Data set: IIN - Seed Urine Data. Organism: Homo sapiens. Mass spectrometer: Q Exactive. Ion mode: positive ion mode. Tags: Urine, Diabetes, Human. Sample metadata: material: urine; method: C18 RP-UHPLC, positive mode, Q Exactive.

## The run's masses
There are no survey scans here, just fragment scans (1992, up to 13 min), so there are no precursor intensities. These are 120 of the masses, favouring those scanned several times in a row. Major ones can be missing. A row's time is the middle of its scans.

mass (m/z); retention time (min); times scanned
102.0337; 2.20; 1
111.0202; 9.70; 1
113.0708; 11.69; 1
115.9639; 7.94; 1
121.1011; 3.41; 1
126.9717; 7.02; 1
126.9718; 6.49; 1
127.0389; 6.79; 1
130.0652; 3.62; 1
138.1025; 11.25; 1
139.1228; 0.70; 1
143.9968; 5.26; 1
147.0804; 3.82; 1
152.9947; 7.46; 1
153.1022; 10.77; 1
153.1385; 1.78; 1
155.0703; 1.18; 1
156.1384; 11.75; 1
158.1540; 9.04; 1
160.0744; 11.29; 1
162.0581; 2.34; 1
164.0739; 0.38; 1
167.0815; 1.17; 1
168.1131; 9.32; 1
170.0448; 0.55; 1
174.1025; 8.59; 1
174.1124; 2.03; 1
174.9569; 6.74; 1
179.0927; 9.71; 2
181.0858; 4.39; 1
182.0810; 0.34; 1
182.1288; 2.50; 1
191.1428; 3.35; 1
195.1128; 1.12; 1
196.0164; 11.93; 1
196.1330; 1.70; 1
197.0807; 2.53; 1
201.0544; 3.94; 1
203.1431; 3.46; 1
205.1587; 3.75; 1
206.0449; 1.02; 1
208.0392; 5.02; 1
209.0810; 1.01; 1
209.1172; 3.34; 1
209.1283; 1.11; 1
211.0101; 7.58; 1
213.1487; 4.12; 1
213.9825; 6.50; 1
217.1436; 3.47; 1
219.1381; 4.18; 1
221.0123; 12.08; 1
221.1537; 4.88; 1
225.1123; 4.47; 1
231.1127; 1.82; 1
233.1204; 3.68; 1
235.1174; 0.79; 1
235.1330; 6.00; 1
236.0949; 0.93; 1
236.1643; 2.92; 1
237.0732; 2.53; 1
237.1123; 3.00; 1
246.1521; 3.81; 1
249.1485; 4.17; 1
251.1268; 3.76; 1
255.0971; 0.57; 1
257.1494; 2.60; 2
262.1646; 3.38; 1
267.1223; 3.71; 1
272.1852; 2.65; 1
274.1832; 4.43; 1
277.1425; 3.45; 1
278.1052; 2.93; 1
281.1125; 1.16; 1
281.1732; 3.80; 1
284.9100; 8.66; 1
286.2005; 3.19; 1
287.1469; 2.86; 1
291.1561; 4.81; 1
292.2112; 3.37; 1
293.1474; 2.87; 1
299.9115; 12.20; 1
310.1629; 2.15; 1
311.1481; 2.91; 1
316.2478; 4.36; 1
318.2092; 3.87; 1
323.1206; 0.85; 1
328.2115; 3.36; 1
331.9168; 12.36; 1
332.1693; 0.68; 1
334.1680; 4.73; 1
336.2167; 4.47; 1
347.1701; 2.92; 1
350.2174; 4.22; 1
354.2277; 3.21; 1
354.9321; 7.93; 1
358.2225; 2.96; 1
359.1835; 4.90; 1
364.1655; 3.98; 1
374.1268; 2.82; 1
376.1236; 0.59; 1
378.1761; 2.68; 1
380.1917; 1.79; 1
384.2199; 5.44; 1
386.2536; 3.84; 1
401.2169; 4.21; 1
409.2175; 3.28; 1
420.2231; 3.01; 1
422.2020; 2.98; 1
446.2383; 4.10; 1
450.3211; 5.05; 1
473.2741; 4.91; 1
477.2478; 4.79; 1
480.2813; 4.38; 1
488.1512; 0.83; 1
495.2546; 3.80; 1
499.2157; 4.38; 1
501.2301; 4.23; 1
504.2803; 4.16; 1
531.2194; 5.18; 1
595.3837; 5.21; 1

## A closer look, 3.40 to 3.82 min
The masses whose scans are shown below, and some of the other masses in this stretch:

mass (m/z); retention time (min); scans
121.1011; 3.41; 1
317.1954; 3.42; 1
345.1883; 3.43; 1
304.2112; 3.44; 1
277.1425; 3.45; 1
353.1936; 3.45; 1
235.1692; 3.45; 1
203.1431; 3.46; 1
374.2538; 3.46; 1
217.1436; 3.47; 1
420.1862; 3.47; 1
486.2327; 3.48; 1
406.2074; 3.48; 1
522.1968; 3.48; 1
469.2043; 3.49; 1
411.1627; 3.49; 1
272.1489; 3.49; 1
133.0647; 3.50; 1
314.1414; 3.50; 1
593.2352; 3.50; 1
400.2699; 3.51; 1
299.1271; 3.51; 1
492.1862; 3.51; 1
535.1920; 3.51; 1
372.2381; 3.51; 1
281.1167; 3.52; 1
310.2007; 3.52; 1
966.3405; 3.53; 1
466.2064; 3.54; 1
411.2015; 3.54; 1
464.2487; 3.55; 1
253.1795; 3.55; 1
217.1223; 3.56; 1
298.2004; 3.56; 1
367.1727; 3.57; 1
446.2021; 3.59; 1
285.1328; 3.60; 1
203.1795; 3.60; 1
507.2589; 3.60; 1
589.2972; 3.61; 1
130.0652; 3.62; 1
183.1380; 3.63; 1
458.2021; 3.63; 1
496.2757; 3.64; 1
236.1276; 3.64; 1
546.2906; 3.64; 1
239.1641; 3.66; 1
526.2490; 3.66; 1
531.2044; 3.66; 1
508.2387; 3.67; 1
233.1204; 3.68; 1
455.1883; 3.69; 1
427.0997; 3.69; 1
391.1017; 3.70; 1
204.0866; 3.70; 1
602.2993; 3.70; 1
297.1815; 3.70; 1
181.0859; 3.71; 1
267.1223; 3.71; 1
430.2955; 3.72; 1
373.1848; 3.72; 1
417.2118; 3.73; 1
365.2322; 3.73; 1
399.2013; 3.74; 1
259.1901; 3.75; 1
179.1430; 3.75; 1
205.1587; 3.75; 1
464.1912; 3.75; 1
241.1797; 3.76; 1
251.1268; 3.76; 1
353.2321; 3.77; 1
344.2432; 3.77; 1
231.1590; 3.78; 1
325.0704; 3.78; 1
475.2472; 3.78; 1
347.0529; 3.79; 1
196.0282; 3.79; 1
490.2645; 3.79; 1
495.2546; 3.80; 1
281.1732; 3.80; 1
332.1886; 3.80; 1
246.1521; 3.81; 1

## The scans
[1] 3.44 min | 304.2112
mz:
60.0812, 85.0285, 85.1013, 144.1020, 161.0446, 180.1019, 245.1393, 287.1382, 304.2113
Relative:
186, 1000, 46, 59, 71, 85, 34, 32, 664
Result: Level 3: CAR 8:0;O | C15H29NO5 | [M+H]+.
Peak assignments: m/z 304.2113 C15H30NO5+ precursor; m/z 161.0446 C6H9O5+; m/z 144.1020 C7H14NO2+; m/z 85.1013 C6H13+; m/z 85.0285 C4H5O2+; m/z 60.0812 C3H10N+

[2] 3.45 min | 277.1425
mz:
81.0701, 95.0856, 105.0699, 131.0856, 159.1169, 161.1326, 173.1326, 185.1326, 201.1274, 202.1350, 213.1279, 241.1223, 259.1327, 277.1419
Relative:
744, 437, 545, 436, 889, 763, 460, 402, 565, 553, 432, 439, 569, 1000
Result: Ion formula probably C16H21O4+.
Peak assignments: m/z 277.1419 C16H21O4+ precursor; m/z 259.1327 C16H19O3+; m/z 241.1223 C16H17O2+; m/z 213.1279 C15H17O+; m/z 202.1350 C14H18O+•; m/z 201.1274 C14H17O+; m/z 185.1326 C14H17+; m/z 173.1326 C13H17+; m/z 161.1326 C12H17+; m/z 159.1169 C12H15+; m/z 131.0856 C10H11+; m/z 105.0699 C8H9+; m/z 95.0856 C7H11+; m/z 81.0701 C6H9+

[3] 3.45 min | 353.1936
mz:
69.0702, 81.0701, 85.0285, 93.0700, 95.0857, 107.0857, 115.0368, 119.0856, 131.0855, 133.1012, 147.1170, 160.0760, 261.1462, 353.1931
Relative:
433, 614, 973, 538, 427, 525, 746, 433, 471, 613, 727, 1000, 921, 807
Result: Small ions: 147.1170 C11H15+, 133.1012 C10H13+, 131.0855 C10H11+, 119.0856 C9H11+, 107.0857 C8H11+, 95.0857 C7H11+, 93.0700 C7H9+, 85.0285 C4H5O2+, 81.0701 C6H9+, 69.0702 C5H9+.

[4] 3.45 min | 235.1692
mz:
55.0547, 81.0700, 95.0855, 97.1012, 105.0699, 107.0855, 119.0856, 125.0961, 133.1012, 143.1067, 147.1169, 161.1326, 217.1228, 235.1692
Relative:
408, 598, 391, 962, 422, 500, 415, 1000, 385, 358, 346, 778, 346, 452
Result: The ion is C15H23O2+.
Peak assignments: m/z 235.1692 C15H23O2+ precursor; m/z 161.1326 C12H17+; m/z 147.1169 C11H15+; m/z 143.1067 C8H15O2+; m/z 133.1012 C10H13+; m/z 125.0961 C8H13O+; m/z 119.0856 C9H11+; m/z 107.0855 C8H11+; m/z 105.0699 C8H9+; m/z 97.1012 C7H13+; m/z 95.0855 C7H11+; m/z 81.0700 C6H9+; m/z 55.0547 C4H7+

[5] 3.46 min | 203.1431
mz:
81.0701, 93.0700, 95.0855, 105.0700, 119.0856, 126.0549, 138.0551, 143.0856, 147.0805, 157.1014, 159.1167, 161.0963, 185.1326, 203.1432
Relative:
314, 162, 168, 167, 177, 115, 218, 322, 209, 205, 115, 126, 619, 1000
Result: The ion is C14H19O+.
Peak assignments: m/z 203.1432 C14H19O+ precursor; m/z 185.1326 C14H17+; m/z 161.0963 C11H13O+; m/z 159.1167 C12H15+; m/z 157.1014 C12H13+; m/z 147.0805 C10H11O+; m/z 143.0856 C11H11+; m/z 119.0856 C9H11+; m/z 105.0700 C8H9+; m/z 95.0855 C7H11+; m/z 93.0700 C7H9+; m/z 81.0701 C6H9+

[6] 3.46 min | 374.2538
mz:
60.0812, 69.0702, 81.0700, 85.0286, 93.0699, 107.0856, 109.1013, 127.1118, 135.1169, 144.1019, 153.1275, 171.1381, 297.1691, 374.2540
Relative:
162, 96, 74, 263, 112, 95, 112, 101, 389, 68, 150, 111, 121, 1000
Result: acylcarnitine; CAR 12:1;O2; C19H35NO6; [M+H]+.
Peak assignments: m/z 374.2540 C19H36NO6+ precursor; m/z 297.1691 C16H25O5+; m/z 171.1381 C10H19O2+; m/z 153.1275 C10H17O+; m/z 144.1019 C7H14NO2+; m/z 135.1169 C10H15+; m/z 127.1118 C8H15O+; m/z 109.1013 C8H13+; m/z 107.0856 C8H11+; m/z 93.0699 C7H9+; m/z 85.0286 C4H5O2+; m/z 81.0700 C6H9+; m/z 69.0702 C5H9+; m/z 60.0812 C3H10N+

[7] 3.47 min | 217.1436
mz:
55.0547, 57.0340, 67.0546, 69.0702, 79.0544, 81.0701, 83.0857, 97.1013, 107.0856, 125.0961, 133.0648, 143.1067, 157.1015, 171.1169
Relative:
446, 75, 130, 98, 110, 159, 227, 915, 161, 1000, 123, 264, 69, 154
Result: Tentatively the lipid MG 8:0;O (C11H22O5, [M+H-H2O]+).
Peak assignments: m/z 143.1067 C8H15O2+; m/z 133.0648 C9H9O+; m/z 125.0961 C8H13O+; m/z 107.0856 C8H11+; m/z 97.1013 C7H13+; m/z 83.0857 C6H11+; m/z 81.0701 C6H9+; m/z 79.0544 C6H7+; m/z 69.0702 C5H9+; m/z 67.0546 C5H7+; m/z 57.0340 C3H5O+; m/z 55.0547 C4H7+

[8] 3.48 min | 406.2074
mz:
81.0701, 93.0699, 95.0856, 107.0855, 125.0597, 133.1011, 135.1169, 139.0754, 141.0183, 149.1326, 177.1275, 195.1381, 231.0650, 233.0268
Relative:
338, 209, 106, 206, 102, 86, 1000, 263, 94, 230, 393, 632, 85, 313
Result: The ion is C18H32NO9+.
Peak assignments: m/z 195.1381 C12H19O2+; m/z 177.1275 C12H17O+; m/z 149.1326 C11H17+; m/z 141.0183 C6H5O4+; m/z 139.0754 C8H11O2+; m/z 135.1169 C10H15+; m/z 133.1011 C10H13+; m/z 125.0597 C7H9O2+; m/z 107.0855 C8H11+; m/z 95.0856 C7H11+; m/z 93.0699 C7H9+; m/z 81.0701 C6H9+

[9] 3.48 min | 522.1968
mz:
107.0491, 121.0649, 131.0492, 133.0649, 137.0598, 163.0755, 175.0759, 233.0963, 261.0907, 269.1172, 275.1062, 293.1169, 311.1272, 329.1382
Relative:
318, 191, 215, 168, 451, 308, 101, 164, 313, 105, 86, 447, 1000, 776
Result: C25H32NO11+; most likely C25H28O11 as [M+NH4]+. No structure assigned.
Peak assignments: m/z 329.1382 C19H21O5+; m/z 311.1272 C19H19O4+; m/z 293.1169 C19H17O3+; m/z 275.1062 C19H15O2+; m/z 269.1172 C17H17O3+; m/z 261.0907 C18H13O2+; m/z 233.0963 C17H13O+; m/z 175.0759 C11H11O2+; m/z 163.0755 C10H11O2+; m/z 137.0598 C8H9O2+; m/z 133.0649 C9H9O+; m/z 131.0492 C9H7O+; m/z 121.0649 C8H9O+; m/z 107.0491 C7H7O+

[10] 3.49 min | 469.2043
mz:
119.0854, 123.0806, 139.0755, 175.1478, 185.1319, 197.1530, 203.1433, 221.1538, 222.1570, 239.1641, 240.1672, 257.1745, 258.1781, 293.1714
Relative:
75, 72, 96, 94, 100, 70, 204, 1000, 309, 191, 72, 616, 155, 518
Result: Ion formula probably C21H34NaO10+.
Peak assignments: m/z 293.1714 C15H26NaO4+; m/z 257.1745 C14H25O4+; m/z 239.1641 C14H23O3+; m/z 221.1538 C14H21O2+; m/z 203.1433 C14H19O+; m/z 197.1530 C12H21O2+; m/z 185.1319 C14H17+; m/z 175.1478 C13H19+; m/z 139.0755 C8H11O2+; m/z 123.0806 C8H11O+; m/z 119.0854 C9H11+

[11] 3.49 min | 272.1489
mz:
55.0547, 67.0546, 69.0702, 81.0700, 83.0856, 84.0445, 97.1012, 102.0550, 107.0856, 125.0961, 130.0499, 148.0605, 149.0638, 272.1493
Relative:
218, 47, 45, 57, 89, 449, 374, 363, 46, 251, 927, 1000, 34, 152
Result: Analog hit: 3-hydroxylauroyl glutamic acid | CCCCCCCCCC(O)CC(=O)NC(CCC(=O)O)C(=O)O | [M+H-H2O]+ | delta -56.0626 | -C4H8. That gives C13H22NO5+. Treat the relationship as a lead only.
Peak assignments: m/z 272.1493 C13H22NO5+ precursor; m/z 148.0605 C5H10NO4+; m/z 130.0499 C5H8NO3+; m/z 125.0961 C8H13O+; m/z 107.0856 C8H11+; m/z 102.0550 C4H8NO2+; m/z 97.1012 C7H13+; m/z 84.0445 C4H6NO+; m/z 83.0856 C6H11+; m/z 81.0700 C6H9+; m/z 69.0702 C5H9+; m/z 67.0546 C5H7+; m/z 55.0547 C4H7+

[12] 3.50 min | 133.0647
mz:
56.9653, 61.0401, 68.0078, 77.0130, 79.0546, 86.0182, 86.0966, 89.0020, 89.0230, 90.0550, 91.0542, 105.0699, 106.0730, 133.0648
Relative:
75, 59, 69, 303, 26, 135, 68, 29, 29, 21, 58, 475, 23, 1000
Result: Mass differences fit CO to 105.0699, C2H2O to 91.0542. Small ions: 105.0699 C8H9+, 91.0542 C7H7+, 86.0966 C5H12N+, 79.0546 C6H7+.

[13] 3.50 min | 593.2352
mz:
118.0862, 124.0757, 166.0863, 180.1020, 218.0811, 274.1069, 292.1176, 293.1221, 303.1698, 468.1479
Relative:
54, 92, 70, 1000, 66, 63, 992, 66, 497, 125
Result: Small ions: 124.0757 C7H10NO+, 118.0862 C5H12NO2+.

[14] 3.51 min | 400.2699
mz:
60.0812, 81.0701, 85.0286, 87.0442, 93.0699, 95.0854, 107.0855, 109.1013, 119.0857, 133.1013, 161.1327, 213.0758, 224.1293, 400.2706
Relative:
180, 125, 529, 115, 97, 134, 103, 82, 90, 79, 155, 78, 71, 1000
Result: [M+H]+ of CAR 14:2;O2, C21H37NO6 (rule-based lipid annotation).
Peak assignments: m/z 400.2706 C21H38NO6+ precursor; m/z 213.0758 C10H13O5+; m/z 161.1327 C12H17+; m/z 133.1013 C10H13+; m/z 119.0857 C9H11+; m/z 109.1013 C8H13+; m/z 107.0855 C8H11+; m/z 95.0854 C7H11+; m/z 93.0699 C7H9+; m/z 87.0442 C4H7O2+; m/z 85.0286 C4H5O2+; m/z 81.0701 C6H9+; m/z 60.0812 C3H10N+

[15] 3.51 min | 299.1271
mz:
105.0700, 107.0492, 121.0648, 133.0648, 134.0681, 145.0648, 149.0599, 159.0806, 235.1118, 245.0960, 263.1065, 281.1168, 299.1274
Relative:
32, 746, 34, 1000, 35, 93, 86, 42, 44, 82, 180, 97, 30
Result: [M+H]+ of Enterolactone (C18H18O4); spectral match. O=C1OCC(Cc2cccc(O)c2)C1Cc1cccc(O)c1.
Peak assignments: m/z 299.1274 C18H19O4+ precursor; m/z 281.1168 C18H17O3+; m/z 263.1065 C18H15O2+; m/z 245.0960 C18H13O+; m/z 235.1118 C17H15O+; m/z 159.0806 C11H11O+; m/z 149.0599 C9H9O2+; m/z 145.0648 C10H9O+; m/z 133.0648 C9H9O+; m/z 121.0648 C8H9O+; m/z 107.0492 C7H7O+ from *Cc1cccc(O)c1; m/z 105.0700 C8H9+

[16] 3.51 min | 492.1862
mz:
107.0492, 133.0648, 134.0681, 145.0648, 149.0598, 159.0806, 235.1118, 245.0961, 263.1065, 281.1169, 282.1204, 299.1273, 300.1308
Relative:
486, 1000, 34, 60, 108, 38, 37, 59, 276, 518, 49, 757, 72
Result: Tentatively Enterolactone 3''-glucuronide, O=C1OCC(Cc2cccc(OC3OC(C(=O)O)C(O)C(O)C3O)c2)C1Cc1cccc(O)c1 or a related isomer (C24H26O10, [M+NH4]+).
Peak assignments: m/z 299.1273 C18H19O4+; m/z 281.1169 C18H17O3+; m/z 263.1065 C18H15O2+; m/z 245.0961 C18H13O+; m/z 149.0598 C9H9O2+; m/z 145.0648 C10H9O+; m/z 133.0648 C9H9O+; m/z 107.0492 C7H7O+
Chance of each structure for C24H26O10 [M+NH4]+: Enterolactone 3''-glucuronide, O=C1OCC(Cc2cccc(OC3OC(C(=O)O)C(O)C(O)C3O)c2)C1Cc1cccc(O)c1 0.26; Enterolactone 3'-glucuronide, O=C1OCC(Cc2cccc(O)c2)C1Cc1cccc(OC2OC(C(=O)O)C(O)C(O)C2O)c1 0.24; other 0.50

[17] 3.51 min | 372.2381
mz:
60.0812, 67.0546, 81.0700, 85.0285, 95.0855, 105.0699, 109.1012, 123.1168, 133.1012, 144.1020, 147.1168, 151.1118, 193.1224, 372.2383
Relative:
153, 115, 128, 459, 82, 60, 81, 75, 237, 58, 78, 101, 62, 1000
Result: CAR 12:2;O2, C19H33NO6, [M+H]+; acylcarnitine by its class-specific fragments.
Peak assignments: m/z 372.2383 C19H34NO6+ precursor; m/z 193.1224 C12H17O2+; m/z 151.1118 C10H15O+; m/z 147.1168 C11H15+; m/z 144.1020 C7H14NO2+; m/z 133.1012 C10H13+; m/z 123.1168 C9H15+; m/z 109.1012 C8H13+; m/z 105.0699 C8H9+; m/z 95.0855 C7H11+; m/z 85.0285 C4H5O2+; m/z 81.0700 C6H9+; m/z 67.0546 C5H7+; m/z 60.0812 C3H10N+

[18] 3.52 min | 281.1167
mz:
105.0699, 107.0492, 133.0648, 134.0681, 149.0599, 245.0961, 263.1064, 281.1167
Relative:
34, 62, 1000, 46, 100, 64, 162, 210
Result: Appears at about the same time as scan 15, and the two masses fit one molecule, C18H18O4, as [M+H]+ there and [M+H-H2O]+ here. That would make the ion C18H17O3+.
Peak assignments: m/z 281.1167 C18H17O3+ precursor; m/z 263.1064 C18H15O2+; m/z 245.0961 C18H13O+; m/z 149.0599 C9H9O2+; m/z 133.0648 C9H9O+; m/z 107.0492 C7H7O+

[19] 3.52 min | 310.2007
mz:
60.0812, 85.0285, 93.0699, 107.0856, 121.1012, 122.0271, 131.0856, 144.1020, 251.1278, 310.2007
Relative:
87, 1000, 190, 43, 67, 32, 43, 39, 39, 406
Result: Level 3: CAR 10:3 | C17H27NO4 | [M+H]+.
Peak assignments: m/z 310.2007 C17H28NO4+ precursor; m/z 131.0856 C10H11+; m/z 121.1012 C9H13+; m/z 107.0856 C8H11+; m/z 93.0699 C7H9+; m/z 85.0285 C4H5O2+; m/z 60.0812 C3H10N+

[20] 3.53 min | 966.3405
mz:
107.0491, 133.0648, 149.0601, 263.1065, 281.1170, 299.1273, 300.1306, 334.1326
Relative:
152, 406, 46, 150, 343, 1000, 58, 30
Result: Comes out with scan 16, and together they fit one molecule, C24H26O10, as [M+NH4]+ there and [2M+NH4]+ here. So this ion is probably C48H56NO20+.
Peak assignments: m/z 299.1273 C18H19O4+; m/z 281.1170 C18H17O3+; m/z 263.1065 C18H15O2+; m/z 149.0601 C9H9O2+; m/z 133.0648 C9H9O+; m/z 107.0491 C7H7O+

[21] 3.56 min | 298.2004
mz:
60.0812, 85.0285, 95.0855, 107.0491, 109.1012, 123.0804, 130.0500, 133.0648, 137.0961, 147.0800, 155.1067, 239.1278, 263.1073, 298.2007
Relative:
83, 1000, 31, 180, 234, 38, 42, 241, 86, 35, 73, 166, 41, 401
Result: Fragments are those of a acylcarnitine. Mass fits CAR 9:2, C16H27NO4, as [M+H]+.
Peak assignments: m/z 298.2007 C16H28NO4+ precursor; m/z 239.1278 C13H19O4+; m/z 155.1067 C9H15O2+; m/z 137.0961 C9H13O+; m/z 133.0648 C9H9O+; m/z 130.0500 C5H8NO3+; m/z 109.1012 C8H13+; m/z 107.0491 C7H7O+; m/z 85.0285 C4H5O2+; m/z 60.0812 C3H10N+

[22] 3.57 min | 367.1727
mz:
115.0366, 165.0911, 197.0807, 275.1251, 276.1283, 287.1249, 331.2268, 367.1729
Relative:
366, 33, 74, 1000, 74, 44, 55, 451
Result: Ion formula probably C17H28NaO7+. The call may need more than this one scan.
Peak assignments: m/z 367.1729 C17H28NaO7+ precursor; m/z 275.1251 C14H20NaO4+; m/z 197.0807 C10H13O4+; m/z 115.0366 C3H8NaO3+

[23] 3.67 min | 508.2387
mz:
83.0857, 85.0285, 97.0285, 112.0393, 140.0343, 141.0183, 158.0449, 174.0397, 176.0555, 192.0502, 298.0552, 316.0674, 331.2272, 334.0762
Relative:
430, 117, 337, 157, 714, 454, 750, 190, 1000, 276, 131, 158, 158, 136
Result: Ion formula probably C22H38NO12+.
Peak assignments: m/z 334.0762 C12H16NO10+; m/z 331.2272 C21H31O3+; m/z 192.0502 C6H10NO6+; m/z 176.0555 C6H10NO5+; m/z 174.0397 C6H8NO5+; m/z 158.0449 C6H8NO4+; m/z 141.0183 C6H5O4+; m/z 97.0285 C5H5O2+; m/z 85.0285 C4H5O2+; m/z 83.0857 C6H11+

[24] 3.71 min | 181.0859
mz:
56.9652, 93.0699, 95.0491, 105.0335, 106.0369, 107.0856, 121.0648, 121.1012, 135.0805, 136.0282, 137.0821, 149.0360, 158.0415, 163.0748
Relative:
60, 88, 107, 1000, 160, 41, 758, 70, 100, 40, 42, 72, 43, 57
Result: C10H13O3+; most likely C10H12O3 as [M+H]+. No structure assigned.
Peak assignments: m/z 163.0748 C10H11O2+; m/z 135.0805 C9H11O+; m/z 121.0648 C8H9O+; m/z 107.0856 C8H11+; m/z 105.0335 C7H5O+; m/z 95.0491 C6H7O+; m/z 93.0699 C7H9+

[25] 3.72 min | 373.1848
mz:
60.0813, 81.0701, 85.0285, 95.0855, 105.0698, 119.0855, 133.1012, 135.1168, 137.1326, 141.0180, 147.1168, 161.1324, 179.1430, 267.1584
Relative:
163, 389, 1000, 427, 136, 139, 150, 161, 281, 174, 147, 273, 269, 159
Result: Ion formula probably C18H29O8+.
Peak assignments: m/z 267.1584 C15H23O4+; m/z 179.1430 C12H19O+; m/z 161.1324 C12H17+; m/z 147.1168 C11H15+; m/z 141.0180 C6H5O4+; m/z 137.1326 C10H17+; m/z 135.1168 C10H15+; m/z 133.1012 C10H13+; m/z 119.0855 C9H11+; m/z 105.0698 C8H9+; m/z 95.0855 C7H11+; m/z 85.0285 C4H5O2+; m/z 81.0701 C6H9+

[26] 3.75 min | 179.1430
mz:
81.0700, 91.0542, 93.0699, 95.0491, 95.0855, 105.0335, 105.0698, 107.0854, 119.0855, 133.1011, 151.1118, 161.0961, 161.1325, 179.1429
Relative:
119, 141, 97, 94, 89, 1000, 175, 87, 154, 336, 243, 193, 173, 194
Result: The ion is C12H19O+.
Peak assignments: m/z 179.1429 C12H19O+ precursor; m/z 161.1325 C12H17+; m/z 151.1118 C10H15O+; m/z 133.1011 C10H13+; m/z 119.0855 C9H11+; m/z 107.0854 C8H11+; m/z 105.0698 C8H9+; m/z 95.0855 C7H11+; m/z 95.0491 C6H7O+; m/z 93.0699 C7H9+; m/z 91.0542 C7H7+; m/z 81.0700 C6H9+

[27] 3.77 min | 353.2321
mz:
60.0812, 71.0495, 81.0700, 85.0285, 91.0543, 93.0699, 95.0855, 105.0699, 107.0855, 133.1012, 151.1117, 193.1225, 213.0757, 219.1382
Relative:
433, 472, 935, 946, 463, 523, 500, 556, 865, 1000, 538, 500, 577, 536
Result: C20H33O5+; most likely C20H32O5 as [M+H]+. No structure assigned.
Peak assignments: m/z 219.1382 C14H19O2+; m/z 213.0757 C10H13O5+; m/z 193.1225 C12H17O2+; m/z 151.1117 C10H15O+; m/z 133.1012 C10H13+; m/z 107.0855 C8H11+; m/z 105.0699 C8H9+; m/z 95.0855 C7H11+; m/z 93.0699 C7H9+; m/z 91.0543 C7H7+; m/z 85.0285 C4H5O2+; m/z 81.0700 C6H9+; m/z 71.0495 C4H7O+

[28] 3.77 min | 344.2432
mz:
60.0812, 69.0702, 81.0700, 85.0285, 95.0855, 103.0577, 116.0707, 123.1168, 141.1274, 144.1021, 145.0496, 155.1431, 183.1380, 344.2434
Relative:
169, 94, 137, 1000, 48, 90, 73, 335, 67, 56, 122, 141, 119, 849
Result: Fragments are those of a acylcarnitine. Mass fits CAR 11:1;O, C18H33NO5, as [M+H]+.
Peak assignments: m/z 344.2434 C18H34NO5+ precursor; m/z 183.1380 C11H19O2+; m/z 155.1431 C10H19O+; m/z 145.0496 C6H9O4+; m/z 144.1021 C7H14NO2+; m/z 141.1274 C9H17O+; m/z 123.1168 C9H15+; m/z 116.0707 C5H10NO2+; m/z 95.0855 C7H11+; m/z 85.0285 C4H5O2+; m/z 81.0700 C6H9+; m/z 69.0702 C5H9+; m/z 60.0812 C3H10N+

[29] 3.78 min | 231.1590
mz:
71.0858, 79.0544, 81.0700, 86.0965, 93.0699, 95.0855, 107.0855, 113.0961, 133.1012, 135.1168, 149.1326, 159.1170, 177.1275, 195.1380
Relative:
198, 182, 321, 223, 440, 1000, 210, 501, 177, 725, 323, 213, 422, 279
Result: Mass differences fit 2 H2O to 195.1380, 3 H2O to 177.1275. Small ions: 113.0961 C7H13O+, 95.0855 C7H11+, 86.0965 C5H12N+, 81.0700 C6H9+, 71.0858 C5H11+.

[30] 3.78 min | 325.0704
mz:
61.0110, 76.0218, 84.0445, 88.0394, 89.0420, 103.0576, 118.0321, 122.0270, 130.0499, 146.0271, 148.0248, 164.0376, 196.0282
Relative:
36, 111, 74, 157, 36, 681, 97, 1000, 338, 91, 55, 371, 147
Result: [M+H]+ of C11H20N2O3S3; best candidate, uncertain: CSCCCCNC(=S)SCC(NC(C)=O)C(=O)O.
Peak assignments: m/z 196.0282 C6H14NS3+; m/z 164.0376 C5H10NO3S+; m/z 148.0248 C5H10NS2+; m/z 146.0271 C5H8NO2S+; m/z 130.0499 C5H8NO3+; m/z 122.0270 C3H8NO2S+; m/z 118.0321 C4H8NOS+; m/z 103.0576 C5H11S+; m/z 88.0394 C3H6NO2+; m/z 84.0445 C4H6NO+; m/z 76.0218 C2H6NS+
Chance of each structure for C11H20N2O3S3 [M+H]+: CSCCCCNC(=S)SCC(NC(C)=O)C(=O)O 0.64; other 0.36

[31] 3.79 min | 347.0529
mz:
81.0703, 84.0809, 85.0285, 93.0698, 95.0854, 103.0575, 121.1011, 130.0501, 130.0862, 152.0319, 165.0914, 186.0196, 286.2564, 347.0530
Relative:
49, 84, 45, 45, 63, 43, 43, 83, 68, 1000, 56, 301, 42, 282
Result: Elutes with scan 30, and the two masses fit one molecule, C11H20N2O3S3, as [M+H]+ there and [M+Na]+ here. [M+Na]+ of C11H20N2O3S3; best candidate, uncertain: CSCCCCNC(=S)SCC(NC(C)=O)C(=O)O.
Peak assignments: m/z 347.0530 C11H20N2NaO3S3+ precursor; m/z 165.0914 C10H13O2+; m/z 152.0319 C5H7NNaO3+; m/z 130.0862 C6H12NO2+; m/z 130.0501 C5H8NO3+; m/z 121.1011 C9H13+; m/z 103.0575 C5H11S+; m/z 95.0854 C7H11+; m/z 93.0698 C7H9+; m/z 85.0285 C4H5O2+; m/z 84.0809 C5H10N+; m/z 81.0703 C6H9+
Chance of each structure for C11H20N2O3S3 [M+Na]+: CSCCCCNC(=S)SCC(NC(C)=O)C(=O)O 0.50; other 0.50

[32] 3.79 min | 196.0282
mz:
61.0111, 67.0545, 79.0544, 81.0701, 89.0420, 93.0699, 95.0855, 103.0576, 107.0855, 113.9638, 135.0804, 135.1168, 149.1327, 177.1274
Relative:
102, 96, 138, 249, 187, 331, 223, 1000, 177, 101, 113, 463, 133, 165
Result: Small ions: 79.0544 C6H7+, 67.0545 C5H7+.

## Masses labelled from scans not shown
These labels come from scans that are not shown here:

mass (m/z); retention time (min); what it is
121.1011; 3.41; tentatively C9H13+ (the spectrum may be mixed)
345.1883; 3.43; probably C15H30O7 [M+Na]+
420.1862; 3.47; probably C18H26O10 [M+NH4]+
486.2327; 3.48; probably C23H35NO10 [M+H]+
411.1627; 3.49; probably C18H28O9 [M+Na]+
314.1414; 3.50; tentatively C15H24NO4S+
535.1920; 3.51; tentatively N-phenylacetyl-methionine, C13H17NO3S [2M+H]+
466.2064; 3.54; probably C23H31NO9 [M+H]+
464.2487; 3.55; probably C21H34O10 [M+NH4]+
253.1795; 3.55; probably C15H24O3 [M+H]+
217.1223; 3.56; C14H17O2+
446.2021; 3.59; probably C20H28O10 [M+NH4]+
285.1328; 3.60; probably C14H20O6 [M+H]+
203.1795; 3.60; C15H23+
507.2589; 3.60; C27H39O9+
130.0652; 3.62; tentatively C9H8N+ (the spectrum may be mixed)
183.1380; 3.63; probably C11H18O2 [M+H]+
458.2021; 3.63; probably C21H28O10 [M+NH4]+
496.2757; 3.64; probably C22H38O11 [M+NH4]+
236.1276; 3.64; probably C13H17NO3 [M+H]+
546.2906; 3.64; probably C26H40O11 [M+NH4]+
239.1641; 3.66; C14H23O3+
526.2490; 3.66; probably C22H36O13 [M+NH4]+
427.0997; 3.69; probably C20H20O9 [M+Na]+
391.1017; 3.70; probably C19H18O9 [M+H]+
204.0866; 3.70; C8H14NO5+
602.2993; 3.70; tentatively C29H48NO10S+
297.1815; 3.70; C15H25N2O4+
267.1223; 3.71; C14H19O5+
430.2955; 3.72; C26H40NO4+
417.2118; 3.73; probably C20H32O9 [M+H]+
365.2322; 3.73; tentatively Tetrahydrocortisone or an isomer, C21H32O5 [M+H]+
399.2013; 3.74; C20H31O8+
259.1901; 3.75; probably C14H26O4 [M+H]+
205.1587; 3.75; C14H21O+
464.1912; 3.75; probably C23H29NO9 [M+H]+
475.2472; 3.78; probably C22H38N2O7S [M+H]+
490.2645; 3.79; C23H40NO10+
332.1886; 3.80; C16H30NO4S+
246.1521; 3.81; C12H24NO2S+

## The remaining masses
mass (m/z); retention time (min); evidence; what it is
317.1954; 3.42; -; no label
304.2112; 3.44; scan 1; CAR 8:0;O, C15H29NO5 [M+H]+
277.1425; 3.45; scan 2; tentatively C16H21O4+
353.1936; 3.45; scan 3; no label
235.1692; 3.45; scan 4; C15H23O2+
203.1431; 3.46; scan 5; C14H19O+
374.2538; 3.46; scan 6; CAR 12:1;O2, C19H35NO6 [M+H]+
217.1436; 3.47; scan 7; tentatively MG 8:0;O, C11H22O5 [M+H-H2O]+
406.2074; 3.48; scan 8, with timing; probably [M+NH4]+ of the molecule that gives 411.1627 (C18H28O9)
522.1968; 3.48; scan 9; probably C25H28O11 [M+NH4]+
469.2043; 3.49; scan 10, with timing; probably [M+Na]+ of the molecule that gives 464.2487 (C21H34O10)
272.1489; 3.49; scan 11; C13H22NO5+
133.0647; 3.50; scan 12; no label
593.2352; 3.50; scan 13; no label
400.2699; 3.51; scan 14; CAR 14:2;O2, C21H37NO6 [M+H]+
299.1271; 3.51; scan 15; putatively Enterolactone, C18H18O4 [M+H]+
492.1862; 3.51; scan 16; tentatively Enterolactone 3''-glucuronide or an isomer, C24H26O10 [M+NH4]+
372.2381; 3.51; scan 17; CAR 12:2;O2, C19H33NO6 [M+H]+
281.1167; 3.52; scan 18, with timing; probably [M+H-H2O]+ of the molecule that gives 299.1271 (putatively Enterolactone)
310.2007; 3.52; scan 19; CAR 10:3, C17H27NO4 [M+H]+
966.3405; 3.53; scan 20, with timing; probably [2M+NH4]+ of the molecule that gives 492.1862 (tentatively Enterolactone 3''-glucuronide or an isomer)
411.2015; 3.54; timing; probably [M+H-2H2O]+ of the molecule that gives 464.2487 (C21H34O10)
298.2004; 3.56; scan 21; CAR 9:2, C16H27NO4 [M+H]+
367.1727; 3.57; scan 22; tentatively C17H28NaO7+
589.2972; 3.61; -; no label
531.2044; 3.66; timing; probably [M+Na]+ of the molecule that gives 526.2490 (C22H36O13)
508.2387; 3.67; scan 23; tentatively C22H38NO12+
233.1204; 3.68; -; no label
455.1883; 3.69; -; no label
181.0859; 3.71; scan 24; probably C10H12O3 [M+H]+
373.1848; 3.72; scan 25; tentatively C18H29O8+
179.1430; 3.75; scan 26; C12H19O+
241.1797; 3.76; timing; probably [M+H-H2O]+ of the molecule that gives 259.1901 (C14H26O4)
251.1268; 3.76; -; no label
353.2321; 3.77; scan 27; probably C20H32O5 [M+H]+
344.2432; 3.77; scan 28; CAR 11:1;O, C18H33NO5 [M+H]+
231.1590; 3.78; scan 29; no label
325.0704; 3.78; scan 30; tentatively CSCCCCNC(=S)SCC(NC(C)=O)C(=O)O, C11H20N2O3S3 [M+H]+
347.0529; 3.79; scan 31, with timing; probably [M+Na]+ of the molecule that gives 325.0704 (tentatively CSCCCCNC(=S)SCC(NC(C)=O)C(=O)O)
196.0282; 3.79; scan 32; no label
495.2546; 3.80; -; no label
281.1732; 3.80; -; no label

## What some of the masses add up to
- At 3.49 min, 2 masses probably come from one molecule, C18H28O9: 411.1627 [M+Na]+ and 406.2074 [M+NH4]+.
- At 3.51 min, 2 masses probably come from one molecule, putatively Enterolactone (C18H18O4): 299.1271 [M+H]+ and 281.1167 [M+H-H2O]+.
- At 3.51 min, 2 masses probably come from one molecule, tentatively Enterolactone 3''-glucuronide or an isomer (C24H26O10): 492.1862 [M+NH4]+ and 966.3405 [2M+NH4]+.
- At 3.55 min, 3 masses probably come from one molecule, C21H34O10: 464.2487 [M+NH4]+, 469.2043 [M+Na]+ and 411.2015 [M+H-2H2O]+.
- At 3.66 min, 2 masses probably come from one molecule, C22H36O13: 526.2490 [M+NH4]+ and 531.2044 [M+Na]+.
- At 3.75 min, 2 masses probably come from one molecule, C14H26O4: 259.1901 [M+H]+ and 241.1797 [M+H-H2O]+.
- At 3.78 min, 2 masses probably come from one molecule, tentatively CSCCCCNC(=S)SCC(NC(C)=O)C(=O)O (C11H20N2O3S3): 325.0704 [M+H]+ and 347.0529 [M+Na]+.